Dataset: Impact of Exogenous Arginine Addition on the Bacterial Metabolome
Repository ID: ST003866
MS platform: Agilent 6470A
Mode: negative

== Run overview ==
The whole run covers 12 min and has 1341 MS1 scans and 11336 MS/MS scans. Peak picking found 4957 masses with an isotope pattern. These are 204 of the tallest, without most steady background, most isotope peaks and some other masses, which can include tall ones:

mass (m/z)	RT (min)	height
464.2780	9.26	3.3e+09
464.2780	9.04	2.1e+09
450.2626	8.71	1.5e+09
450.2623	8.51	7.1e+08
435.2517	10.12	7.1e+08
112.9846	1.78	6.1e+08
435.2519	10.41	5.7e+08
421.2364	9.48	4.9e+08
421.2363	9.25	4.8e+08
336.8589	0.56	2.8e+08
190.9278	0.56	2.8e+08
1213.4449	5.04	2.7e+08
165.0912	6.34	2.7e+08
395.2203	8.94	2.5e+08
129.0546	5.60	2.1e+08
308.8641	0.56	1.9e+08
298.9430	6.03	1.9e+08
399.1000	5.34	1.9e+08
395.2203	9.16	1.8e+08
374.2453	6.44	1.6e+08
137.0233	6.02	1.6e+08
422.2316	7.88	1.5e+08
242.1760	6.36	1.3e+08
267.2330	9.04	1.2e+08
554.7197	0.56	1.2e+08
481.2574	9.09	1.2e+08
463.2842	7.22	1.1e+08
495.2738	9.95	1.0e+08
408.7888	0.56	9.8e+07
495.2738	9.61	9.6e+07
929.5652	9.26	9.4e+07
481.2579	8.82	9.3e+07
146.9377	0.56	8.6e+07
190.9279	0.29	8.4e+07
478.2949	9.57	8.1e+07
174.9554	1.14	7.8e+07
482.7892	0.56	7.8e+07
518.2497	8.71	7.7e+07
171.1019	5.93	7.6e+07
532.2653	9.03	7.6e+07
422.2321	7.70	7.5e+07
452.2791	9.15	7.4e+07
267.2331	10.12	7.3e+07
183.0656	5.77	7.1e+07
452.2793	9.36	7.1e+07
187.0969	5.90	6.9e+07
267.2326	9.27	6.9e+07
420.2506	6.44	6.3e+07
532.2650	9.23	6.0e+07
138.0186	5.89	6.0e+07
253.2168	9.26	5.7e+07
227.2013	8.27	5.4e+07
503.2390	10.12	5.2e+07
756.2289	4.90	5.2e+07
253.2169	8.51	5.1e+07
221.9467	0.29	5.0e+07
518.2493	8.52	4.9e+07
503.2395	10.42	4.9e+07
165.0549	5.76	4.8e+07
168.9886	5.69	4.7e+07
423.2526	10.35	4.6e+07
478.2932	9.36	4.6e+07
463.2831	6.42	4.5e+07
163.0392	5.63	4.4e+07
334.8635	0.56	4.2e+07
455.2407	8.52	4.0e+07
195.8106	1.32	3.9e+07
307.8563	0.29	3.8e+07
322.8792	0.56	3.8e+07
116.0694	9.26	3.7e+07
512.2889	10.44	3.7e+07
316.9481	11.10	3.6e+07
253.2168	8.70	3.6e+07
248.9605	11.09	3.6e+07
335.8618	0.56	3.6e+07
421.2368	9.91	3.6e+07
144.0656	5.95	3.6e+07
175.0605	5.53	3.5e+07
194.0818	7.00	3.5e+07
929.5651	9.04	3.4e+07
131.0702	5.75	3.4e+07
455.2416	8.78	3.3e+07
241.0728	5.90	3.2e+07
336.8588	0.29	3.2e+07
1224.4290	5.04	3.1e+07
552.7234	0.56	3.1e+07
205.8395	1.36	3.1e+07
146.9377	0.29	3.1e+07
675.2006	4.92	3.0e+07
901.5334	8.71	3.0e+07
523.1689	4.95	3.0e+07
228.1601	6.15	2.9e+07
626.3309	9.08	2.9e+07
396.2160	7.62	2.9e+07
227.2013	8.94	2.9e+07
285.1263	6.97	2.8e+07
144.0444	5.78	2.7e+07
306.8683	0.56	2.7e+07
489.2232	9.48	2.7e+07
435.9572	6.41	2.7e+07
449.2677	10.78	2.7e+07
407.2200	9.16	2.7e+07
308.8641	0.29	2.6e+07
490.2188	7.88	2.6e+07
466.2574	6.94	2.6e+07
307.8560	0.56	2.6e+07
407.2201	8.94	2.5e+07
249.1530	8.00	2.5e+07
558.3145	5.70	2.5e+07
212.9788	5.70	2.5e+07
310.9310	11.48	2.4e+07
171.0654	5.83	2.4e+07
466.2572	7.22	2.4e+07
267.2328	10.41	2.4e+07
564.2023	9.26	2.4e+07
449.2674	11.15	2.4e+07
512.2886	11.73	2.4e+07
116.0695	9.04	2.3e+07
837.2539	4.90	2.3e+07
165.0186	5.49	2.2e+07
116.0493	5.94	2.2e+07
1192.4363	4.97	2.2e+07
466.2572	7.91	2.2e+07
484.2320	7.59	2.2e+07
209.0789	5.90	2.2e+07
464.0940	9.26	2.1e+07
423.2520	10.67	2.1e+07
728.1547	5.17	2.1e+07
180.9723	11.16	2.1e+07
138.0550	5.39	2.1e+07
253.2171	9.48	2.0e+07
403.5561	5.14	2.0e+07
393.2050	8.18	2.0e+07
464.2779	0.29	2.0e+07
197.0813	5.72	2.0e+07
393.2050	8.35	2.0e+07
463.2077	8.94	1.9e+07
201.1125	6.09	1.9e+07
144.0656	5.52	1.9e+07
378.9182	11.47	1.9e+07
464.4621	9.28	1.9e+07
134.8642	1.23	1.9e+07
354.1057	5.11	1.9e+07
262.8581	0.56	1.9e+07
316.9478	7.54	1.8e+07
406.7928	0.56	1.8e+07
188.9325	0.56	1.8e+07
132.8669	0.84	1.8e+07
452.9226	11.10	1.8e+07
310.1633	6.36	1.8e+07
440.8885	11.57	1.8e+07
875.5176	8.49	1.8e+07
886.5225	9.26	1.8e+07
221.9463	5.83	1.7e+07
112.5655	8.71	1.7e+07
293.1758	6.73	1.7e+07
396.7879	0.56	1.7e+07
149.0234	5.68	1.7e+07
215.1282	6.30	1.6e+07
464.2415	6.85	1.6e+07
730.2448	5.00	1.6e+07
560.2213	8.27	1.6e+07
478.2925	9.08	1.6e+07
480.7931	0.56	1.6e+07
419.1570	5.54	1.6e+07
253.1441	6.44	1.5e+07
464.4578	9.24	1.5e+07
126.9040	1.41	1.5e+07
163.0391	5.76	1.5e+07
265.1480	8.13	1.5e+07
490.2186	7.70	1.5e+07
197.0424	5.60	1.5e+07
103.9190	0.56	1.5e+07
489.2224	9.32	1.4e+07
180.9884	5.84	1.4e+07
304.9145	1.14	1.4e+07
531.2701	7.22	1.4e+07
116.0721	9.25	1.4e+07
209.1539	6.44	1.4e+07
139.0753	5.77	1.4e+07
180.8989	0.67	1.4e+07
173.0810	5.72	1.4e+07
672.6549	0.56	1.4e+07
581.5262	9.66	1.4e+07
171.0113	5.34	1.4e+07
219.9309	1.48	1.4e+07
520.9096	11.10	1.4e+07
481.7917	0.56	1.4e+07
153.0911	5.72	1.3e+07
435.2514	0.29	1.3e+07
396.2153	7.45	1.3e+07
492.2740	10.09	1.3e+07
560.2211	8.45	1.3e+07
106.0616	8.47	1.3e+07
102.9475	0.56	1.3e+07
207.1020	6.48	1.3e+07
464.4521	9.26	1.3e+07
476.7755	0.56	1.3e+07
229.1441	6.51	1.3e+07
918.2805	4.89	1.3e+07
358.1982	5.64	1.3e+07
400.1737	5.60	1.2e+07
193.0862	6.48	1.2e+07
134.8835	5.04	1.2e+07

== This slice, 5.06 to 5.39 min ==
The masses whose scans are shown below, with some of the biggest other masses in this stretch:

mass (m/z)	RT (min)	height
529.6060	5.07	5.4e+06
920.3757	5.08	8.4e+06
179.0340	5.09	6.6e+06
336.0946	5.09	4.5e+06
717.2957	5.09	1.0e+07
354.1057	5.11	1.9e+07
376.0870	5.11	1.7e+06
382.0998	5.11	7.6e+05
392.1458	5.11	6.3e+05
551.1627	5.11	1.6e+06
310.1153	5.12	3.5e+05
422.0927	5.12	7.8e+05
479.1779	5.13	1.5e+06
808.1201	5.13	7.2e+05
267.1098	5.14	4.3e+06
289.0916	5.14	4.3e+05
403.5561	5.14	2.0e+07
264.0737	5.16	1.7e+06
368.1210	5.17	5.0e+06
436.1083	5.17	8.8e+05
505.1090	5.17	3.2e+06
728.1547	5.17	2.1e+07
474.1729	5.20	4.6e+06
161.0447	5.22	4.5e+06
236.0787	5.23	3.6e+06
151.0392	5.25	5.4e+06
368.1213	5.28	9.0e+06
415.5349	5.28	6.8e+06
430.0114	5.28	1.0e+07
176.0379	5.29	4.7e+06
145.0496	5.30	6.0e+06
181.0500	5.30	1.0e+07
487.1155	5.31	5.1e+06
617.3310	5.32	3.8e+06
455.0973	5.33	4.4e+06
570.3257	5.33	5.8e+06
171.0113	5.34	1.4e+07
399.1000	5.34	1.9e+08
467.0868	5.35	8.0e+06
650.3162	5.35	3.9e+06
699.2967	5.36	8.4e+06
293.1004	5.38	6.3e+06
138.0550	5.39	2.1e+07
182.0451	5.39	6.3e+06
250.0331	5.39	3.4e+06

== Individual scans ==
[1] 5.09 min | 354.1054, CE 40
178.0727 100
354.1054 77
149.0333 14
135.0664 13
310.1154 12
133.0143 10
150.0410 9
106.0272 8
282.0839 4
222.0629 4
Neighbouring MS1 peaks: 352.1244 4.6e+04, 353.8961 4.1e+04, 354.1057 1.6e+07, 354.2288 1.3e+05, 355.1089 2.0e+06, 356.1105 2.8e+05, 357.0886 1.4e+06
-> C13H16N5O7-; most likely C13H17N5O7 as [M-H]-. No structure assigned. Estimated probability 1.00. Class: Purine nucleosides.
Candidates for C13H17N5O7 [M-H]-, with the chance of each:
CC(Nc1nc(O)c2ncn(C3OC(CO)C(O)C3O)c2n1)C(=O)O (0.17)
CC(C(=O)O)C12N=CN(C3OC(CO)C(O)C3O)C1=NC(=N)NC2=O (0.03)
something else (0.80)
Annotated peaks:
354.1054: C13H16N5O7- precursor
310.1154: C12H16N5O5- (loss of CO2)
282.0839: C10H12N5O5- (loss of C3H4O2)
222.0629: C8H8N5O3-
178.0727: C7H8N5O-

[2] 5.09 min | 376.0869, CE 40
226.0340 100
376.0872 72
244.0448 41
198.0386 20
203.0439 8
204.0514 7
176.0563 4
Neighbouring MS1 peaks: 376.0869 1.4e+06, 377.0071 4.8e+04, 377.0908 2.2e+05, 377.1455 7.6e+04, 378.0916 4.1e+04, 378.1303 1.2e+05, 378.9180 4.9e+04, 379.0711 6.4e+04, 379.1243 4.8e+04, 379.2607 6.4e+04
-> Elutes with scan 1, and the two masses fit one molecule, C13H17N5O7, as [M-H]- there and [M+Na-2H]- here. That would make the ion C13H15N5NaO7-.

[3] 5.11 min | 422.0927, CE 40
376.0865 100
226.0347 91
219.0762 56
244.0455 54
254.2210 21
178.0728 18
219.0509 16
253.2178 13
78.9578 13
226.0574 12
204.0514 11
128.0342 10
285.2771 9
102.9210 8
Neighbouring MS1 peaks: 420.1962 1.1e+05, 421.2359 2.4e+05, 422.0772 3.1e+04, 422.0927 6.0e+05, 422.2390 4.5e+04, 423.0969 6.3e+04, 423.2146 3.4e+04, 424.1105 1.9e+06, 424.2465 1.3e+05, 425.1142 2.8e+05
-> Elutes with scan 1, and the two masses fit one molecule, C13H17N5O7, as [M-H]- there and [M-H+HCOONa]- here. The ion is then C14H17N5NaO9-.
Annotated peaks:
376.0865: C13H15N5NaO7- (loss of CH2O2)
178.0728: C7H8N5O-
128.0342: C5H6NO3-

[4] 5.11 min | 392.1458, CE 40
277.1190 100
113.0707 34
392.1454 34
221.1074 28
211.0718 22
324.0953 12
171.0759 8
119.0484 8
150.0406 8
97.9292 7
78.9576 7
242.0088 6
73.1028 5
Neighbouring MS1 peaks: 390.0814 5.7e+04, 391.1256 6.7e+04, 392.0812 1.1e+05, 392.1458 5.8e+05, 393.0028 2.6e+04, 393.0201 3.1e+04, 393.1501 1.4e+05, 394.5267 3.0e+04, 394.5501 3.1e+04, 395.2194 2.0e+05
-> C18H22N3O7-; most likely C18H23N3O7 as [M-H]-. No structure assigned. Estimated probability 0.96.
Candidates for C18H23N3O7 [M-H]-, with the chance of each:
Asp-Pro-Tyr, NC(CC(=O)O)C(=O)N1CCCC1C(=O)NC(Cc1ccc(O)cc1)C(=O)O (0.44)
something else (0.56)
Annotated peaks:
392.1454: C18H22N3O7- precursor
324.0953: C17H14N3O4-
277.1190: C14H17N2O4-
221.1074: C15H13N2-
211.0718: C9H11N2O4-
171.0759: C7H11N2O3-
150.0406: C4H8NO5-
119.0484: C8H7O-
113.0707: C5H9N2O-
73.1028: C5H13-

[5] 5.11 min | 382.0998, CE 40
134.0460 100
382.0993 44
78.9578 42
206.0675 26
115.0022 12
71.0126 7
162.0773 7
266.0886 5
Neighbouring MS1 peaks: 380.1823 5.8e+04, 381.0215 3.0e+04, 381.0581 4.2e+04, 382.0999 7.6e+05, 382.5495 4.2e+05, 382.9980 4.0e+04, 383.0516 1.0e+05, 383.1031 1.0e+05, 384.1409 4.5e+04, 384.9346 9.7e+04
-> Putatively S-N6-succinyladenosine (C14H17N5O8, [M-H]-): O=C(O)CC(Nc1ncnc2c1ncn2C1OC(CO)C(O)C1O)C(=O)O.
Annotated peaks:
382.0993: C14H16N5O8- precursor
206.0675: C8H8N5O2-
115.0022: C4H3O4- from *C(CC(=O)O)C(=O)O
71.0126: C3H3O2-

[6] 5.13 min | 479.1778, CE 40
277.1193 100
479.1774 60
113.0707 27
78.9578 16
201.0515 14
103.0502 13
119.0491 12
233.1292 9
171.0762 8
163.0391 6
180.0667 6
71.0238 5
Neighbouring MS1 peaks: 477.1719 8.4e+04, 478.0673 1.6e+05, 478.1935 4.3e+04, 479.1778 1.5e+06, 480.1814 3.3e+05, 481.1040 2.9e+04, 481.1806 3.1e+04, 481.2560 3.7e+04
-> C21H27N4O9-; most likely C21H28N4O9 as [M-H]-. No structure assigned. Estimated probability 0.99.
Candidates for C21H28N4O9 [M-H]-, with the chance of each:
NC(CO)C(=O)NC(CC(=O)O)C(=O)N1CCCC1C(=O)NC(Cc1ccc(O)cc1)C(=O)O (in silico) (0.17)
something else (0.83)
Annotated peaks:
479.1774: C21H27N4O9- precursor
233.1292: C13H17N2O2-
201.0515: C7H9N2O5-
180.0667: C9H10NO3-
171.0762: C7H11N2O3-
163.0391: C9H7O3-
119.0491: C8H7O-
113.0707: C5H9N2O-
103.0502: C3H7N2O2-
71.0238: C2H3N2O-

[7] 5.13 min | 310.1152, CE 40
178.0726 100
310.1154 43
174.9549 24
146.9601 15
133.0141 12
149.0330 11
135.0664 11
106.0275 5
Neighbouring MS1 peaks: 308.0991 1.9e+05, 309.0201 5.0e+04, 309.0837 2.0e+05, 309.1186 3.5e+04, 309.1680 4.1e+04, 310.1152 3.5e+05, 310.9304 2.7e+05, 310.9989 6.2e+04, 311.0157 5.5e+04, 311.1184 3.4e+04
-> Appears at about the same time as scan 1, whose fragments include this mass, so it may be a piece formed before the scan. From this scan alone: C12H16N5O5-; most likely C12H17N5O5 as [M-H]-. No structure assigned. Estimated probability 0.98. Class: Purine nucleosides.
Candidates for C12H17N5O5 [M-H]-, with the chance of each:
CCNc1nc2c(ncn2C2OC(CO)C(O)C2O)c(=O)[nH]1 (0.10)
N2,N2-Dimethylguanosine, CN(C)c1nc2c(ncn2C2OC(CO)C(O)C2O)c(=O)[nH]1 (0.05)
something else (0.85)
Annotated peaks:
310.1154: C12H16N5O5- precursor
178.0726: C7H8N5O-

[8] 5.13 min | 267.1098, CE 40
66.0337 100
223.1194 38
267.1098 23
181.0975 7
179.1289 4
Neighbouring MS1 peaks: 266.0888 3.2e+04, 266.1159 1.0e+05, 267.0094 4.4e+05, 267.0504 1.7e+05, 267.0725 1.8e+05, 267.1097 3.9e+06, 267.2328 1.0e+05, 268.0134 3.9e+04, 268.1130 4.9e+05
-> C11H15N4O4-; most likely C11H16N4O4 as [M-H]-. No structure assigned. Estimated probability 0.86.
Annotated peaks:
267.1098: C11H15N4O4- precursor
223.1194: C10H15N4O2- (loss of CO2)
181.0975: C9H13N2O2- (loss of C2H2N2O2)
179.1289: C9H15N4- (loss of C2O4)
66.0337: C4H4N-

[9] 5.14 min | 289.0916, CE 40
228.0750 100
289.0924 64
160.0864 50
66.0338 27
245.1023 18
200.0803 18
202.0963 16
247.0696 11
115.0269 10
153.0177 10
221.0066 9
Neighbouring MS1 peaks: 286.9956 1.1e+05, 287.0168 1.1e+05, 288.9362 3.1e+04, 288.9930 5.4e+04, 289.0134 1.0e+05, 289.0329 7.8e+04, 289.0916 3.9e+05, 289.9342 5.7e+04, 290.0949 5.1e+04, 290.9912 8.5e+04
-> Comes out with scan 8, and together they fit one molecule, C11H16N4O4, as [M-H]- there and [M+Na-2H]- here. The ion is then C11H14N4NaO4-.
Annotated peaks:
289.0924: C11H14N4NaO4- precursor
247.0696: C10H12N2NaO4- (loss of CH2N2)
245.1023: C10H14N4NaO2- (loss of CO2)
228.0750: C10H11N3NaO2- (loss of CH3NO2)
160.0864: C9H10N3-
66.0338: C4H4N-

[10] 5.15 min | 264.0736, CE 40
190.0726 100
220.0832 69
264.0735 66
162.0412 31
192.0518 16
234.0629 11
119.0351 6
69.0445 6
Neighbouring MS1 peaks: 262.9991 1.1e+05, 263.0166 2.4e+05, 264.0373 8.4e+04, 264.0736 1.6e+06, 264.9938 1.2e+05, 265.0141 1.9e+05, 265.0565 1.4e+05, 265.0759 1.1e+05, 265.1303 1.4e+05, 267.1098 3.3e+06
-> The ion is C10H10N5O4-. Estimated probability 0.94.
Annotated peaks:
264.0735: C10H10N5O4- precursor
234.0629: C9H8N5O3- (loss of CH2O)
220.0832: C9H10N5O2- (loss of CO2)
192.0518: C7H6N5O2- (loss of C3H4O2)
190.0726: C8H8N5O- (loss of C2H2O3)
162.0412: C6H4N5O-
69.0445: C3H5N2-

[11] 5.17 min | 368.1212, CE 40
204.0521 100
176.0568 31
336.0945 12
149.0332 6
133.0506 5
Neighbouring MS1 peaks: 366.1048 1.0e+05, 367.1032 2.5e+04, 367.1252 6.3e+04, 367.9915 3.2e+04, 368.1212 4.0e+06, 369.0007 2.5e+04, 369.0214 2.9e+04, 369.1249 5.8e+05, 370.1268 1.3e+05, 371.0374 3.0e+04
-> C14H18N5O7-; most likely C14H19N5O7 as [M-H]-. No structure assigned. Estimated probability 0.99. Class: Purine nucleosides.
Candidates for C14H19N5O7 [M-H]-, with the chance of each:
N2-(1-Methoxycarbonylethyl)guanosine, COC(=O)C(C)Nc1nc2c(ncn2C2OC(CO)C(O)C2O)c(=O)[nH]1 (0.46)
something else (0.54)
Annotated peaks:
336.0945: C13H14N5O6- (loss of CH4O)

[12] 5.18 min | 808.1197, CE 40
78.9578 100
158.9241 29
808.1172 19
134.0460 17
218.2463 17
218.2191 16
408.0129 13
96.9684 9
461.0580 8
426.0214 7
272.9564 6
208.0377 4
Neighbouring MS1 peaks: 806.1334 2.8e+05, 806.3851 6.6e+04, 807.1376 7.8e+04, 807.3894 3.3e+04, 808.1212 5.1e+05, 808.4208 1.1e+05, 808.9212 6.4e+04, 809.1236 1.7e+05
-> Likely Acetyl-CoA, CC(=O)SCCNC(=O)CCNC(=O)C(O)C(C)(C)COP(=O)(O)OP(=O)(O)OCC1OC(n2cnc3c(N)ncnc32)C(O)C1OP(=O)(O)O or a close isomer (C23H38N7O17P3S, [M-H]-). Estimated probability 0.89.
Candidates for C23H38N7O17P3S [M-H]-, with the chance of each:
Acetyl-CoA, CC(=O)SCCNC(=O)CCNC(=O)C(O)C(C)(C)COP(=O)(O)OP(=O)(O)OCC1OC(n2cnc3c(N)ncnc32)C(O)C1OP(=O)(O)O (0.27)
CC(C)(COP(=O)(O)OP(=O)(O)OCC1OC(n2cnc3c(N)ncnc32)C(O)C1OP(=O)(O)O)C(O)C(=O)NCCC(=O)NCCSCC=O (0.04)
CC(=O)SCCNC(=O)CCNC(=O)C(O)C(C)(C)COP(=O)(O)OP(=O)(O)OCC1OC(n2cnc3c(N)ncnc32)C(OP(=O)(O)O)C1O (0.03)
something else (0.66)
Annotated peaks:
808.1172: C23H37N7O17P3S- precursor
96.9684: H2O4P-
78.9578: O3P-

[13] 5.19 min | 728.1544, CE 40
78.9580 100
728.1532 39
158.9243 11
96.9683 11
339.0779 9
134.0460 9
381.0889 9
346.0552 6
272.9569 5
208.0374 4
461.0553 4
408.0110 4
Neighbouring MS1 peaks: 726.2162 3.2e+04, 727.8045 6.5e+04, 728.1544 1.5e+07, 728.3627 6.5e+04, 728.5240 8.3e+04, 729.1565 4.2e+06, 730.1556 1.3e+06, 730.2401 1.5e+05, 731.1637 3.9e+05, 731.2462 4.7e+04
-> C23H36N7O14P2S-; most likely C23H37N7O14P2S as [M-H]-. No structure assigned. Estimated probability 0.97.
Candidates for C23H37N7O14P2S [M-H]-, with the chance of each:
3'-dephospho-acetyl-coenzyme A, CC(=O)SCCNC(=O)CCNC(=O)C(O)C(C)(C)COP(=O)(O)OP(=O)(O)OCC1OC(n2cnc3c(N)ncnc32)C(O)C1O (0.43)
something else (0.57)
Annotated peaks:
728.1532: C23H36N7O14P2S- precursor
96.9683: H2O4P-
78.9580: O3P-

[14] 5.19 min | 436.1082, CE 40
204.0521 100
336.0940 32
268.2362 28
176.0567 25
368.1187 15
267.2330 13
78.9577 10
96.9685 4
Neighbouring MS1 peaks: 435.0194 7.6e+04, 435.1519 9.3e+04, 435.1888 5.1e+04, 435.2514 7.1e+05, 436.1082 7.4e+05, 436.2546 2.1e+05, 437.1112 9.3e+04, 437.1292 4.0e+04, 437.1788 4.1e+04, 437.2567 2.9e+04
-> Elutes with scan 11, and together they fit one molecule, C14H19N5O7, as [M-H]- there and [M-H+HCOONa]- here. The ion is then C15H19N5NaO9-.
Annotated peaks:
336.0940: C13H14N5O6-

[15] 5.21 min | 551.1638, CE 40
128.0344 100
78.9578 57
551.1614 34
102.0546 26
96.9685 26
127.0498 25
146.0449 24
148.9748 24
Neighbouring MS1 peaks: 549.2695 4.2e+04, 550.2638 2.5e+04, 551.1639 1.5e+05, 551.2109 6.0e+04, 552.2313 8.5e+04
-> C23H27N4O12-; most likely C23H28N4O12 as [M-H]-. No structure assigned. A better scan would help confirm this. Estimated probability 0.74.
Candidates for C23H28N4O12 [M-H]-, with the chance of each:
O=CNc1ccc(C(=O)NC(CCC(=O)NC(CCC(=O)NC(CCC(=O)O)C(=O)O)C(=O)O)C(=O)O)cc1 (in silico) (0.10)
something else (0.90)
Annotated peaks:
551.1614: C23H27N4O12- precursor
146.0449: C5H8NO4-
128.0344: C5H6NO3-
127.0498: C5H7N2O2-
102.0546: C4H8NO2-

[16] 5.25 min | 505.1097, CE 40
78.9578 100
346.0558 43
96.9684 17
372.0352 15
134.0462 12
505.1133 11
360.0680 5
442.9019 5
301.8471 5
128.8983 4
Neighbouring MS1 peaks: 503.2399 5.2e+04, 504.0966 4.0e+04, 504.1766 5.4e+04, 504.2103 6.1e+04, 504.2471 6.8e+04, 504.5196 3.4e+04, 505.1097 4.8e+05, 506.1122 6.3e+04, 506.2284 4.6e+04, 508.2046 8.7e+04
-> C16H22N6O11P-; most likely C16H23N6O11P as [M-H]-. No structure assigned. Estimated probability 0.91.
Candidates for C16H23N6O11P [M-H]-, with the chance of each:
COC(=O)C(NC(=O)Nc1ncnc2c1ncn2C1OC(COP(=O)(O)O)C(O)C1O)C(C)O (in silico) (0.15)
something else (0.85)
Annotated peaks:
96.9684: H2O4P-
78.9578: O3P-

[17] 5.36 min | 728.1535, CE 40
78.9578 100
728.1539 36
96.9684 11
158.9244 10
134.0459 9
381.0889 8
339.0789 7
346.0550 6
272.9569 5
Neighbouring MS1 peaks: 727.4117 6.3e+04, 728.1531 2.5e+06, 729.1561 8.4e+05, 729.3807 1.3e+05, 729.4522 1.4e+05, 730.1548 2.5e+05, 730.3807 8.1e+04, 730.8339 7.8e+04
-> C23H36N7O14P2S-; most likely C23H37N7O14P2S as [M-H]-. No structure assigned. Estimated probability 0.97.
Candidates for C23H37N7O14P2S [M-H]-, with the chance of each:
3'-dephospho-acetyl-coenzyme A, CC(=O)SCCNC(=O)CCNC(=O)C(O)C(C)(C)COP(=O)(O)OP(=O)(O)OCC1OC(n2cnc3c(N)ncnc32)C(O)C1O (0.43)
something else (0.57)
Annotated peaks:
728.1539: C23H36N7O14P2S- precursor
96.9684: H2O4P-
78.9578: O3P-

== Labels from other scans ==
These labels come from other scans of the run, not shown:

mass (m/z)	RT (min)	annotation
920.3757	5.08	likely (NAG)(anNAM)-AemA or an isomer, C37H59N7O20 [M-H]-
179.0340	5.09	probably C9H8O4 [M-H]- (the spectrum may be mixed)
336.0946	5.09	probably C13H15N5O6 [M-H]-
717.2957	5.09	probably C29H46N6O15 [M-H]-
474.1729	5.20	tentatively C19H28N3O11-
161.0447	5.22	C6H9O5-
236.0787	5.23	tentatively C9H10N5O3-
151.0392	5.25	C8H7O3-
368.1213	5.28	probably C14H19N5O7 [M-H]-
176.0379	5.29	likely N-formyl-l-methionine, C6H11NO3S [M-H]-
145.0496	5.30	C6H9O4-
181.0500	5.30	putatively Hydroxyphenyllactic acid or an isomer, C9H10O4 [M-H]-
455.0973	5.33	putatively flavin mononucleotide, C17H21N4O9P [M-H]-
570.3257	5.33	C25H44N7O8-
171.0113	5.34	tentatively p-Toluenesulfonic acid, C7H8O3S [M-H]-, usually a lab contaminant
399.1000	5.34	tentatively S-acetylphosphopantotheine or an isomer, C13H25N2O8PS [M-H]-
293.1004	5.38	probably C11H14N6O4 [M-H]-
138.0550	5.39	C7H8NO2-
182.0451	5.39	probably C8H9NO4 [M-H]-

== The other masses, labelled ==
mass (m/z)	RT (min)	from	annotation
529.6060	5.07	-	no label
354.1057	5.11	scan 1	probably C13H17N5O7 [M-H]-
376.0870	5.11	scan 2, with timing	probably [M+Na-2H]- of the molecule that gives 354.1057 (C13H17N5O7)
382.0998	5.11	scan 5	putatively S-N6-succinyladenosine, C14H17N5O8 [M-H]-
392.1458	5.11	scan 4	probably C18H23N3O7 [M-H]-
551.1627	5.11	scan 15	probably C23H28N4O12 [M-H]-
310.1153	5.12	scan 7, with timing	C12H16N5O5-, probably an in-source fragment of the molecule that gives 354.1057 (C13H17N5O7)
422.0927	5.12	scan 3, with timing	probably [M-H+HCOONa]- of the molecule that gives 354.1057 (C13H17N5O7)
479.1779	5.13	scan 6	probably C21H28N4O9 [M-H]-
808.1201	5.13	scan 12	likely Acetyl-CoA or an isomer, C23H38N7O17P3S [M-H]-
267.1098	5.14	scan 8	probably C11H16N4O4 [M-H]-
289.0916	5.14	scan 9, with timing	probably [M+Na-2H]- of the molecule that gives 267.1098 (C11H16N4O4)
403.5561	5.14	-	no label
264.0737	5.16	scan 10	C10H10N5O4-
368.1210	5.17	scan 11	probably C14H19N5O7 [M-H]-
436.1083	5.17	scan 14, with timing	probably [M-H+HCOONa]- of the molecule that gives 368.1210 (C14H19N5O7)
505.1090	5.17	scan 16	probably C16H23N6O11P [M-H]-
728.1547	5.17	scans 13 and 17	probably C23H37N7O14P2S [M-H]-
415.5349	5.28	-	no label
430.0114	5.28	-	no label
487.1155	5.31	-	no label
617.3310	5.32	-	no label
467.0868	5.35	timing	probably [M-H+HCOONa]- of the molecule that gives 399.1000 (tentatively S-acetylphosphopantotheine or an isomer)
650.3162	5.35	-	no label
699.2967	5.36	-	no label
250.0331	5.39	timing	probably [M-H+HCOONa]- of the molecule that gives 182.0451 (C8H9NO4)

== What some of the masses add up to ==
- At 5.11 min, 4 masses probably come from one molecule, C13H17N5O7: 354.1057 [M-H]-, 376.0870 [M+Na-2H]-, 422.0927 [M-H+HCOONa]- and 310.1153 fragment.
- At 5.14 min, 2 masses probably come from one molecule, C11H16N4O4: 267.1098 [M-H]- and 289.0916 [M+Na-2H]-.
- At 5.17 min, 2 masses probably come from one molecule, C14H19N5O7: 368.1210 [M-H]- and 436.1083 [M-H+HCOONa]-.
- At 5.34 min, 2 masses probably come from one molecule, tentatively S-acetylphosphopantotheine or an isomer (C13H25N2O8PS): 399.1000 [M-H]- and 467.0868 [M-H+HCOONa]-.
- At 5.39 min, 2 masses probably come from one molecule, C8H9NO4: 182.0451 [M-H]- and 250.0331 [M-H+HCOONa]-.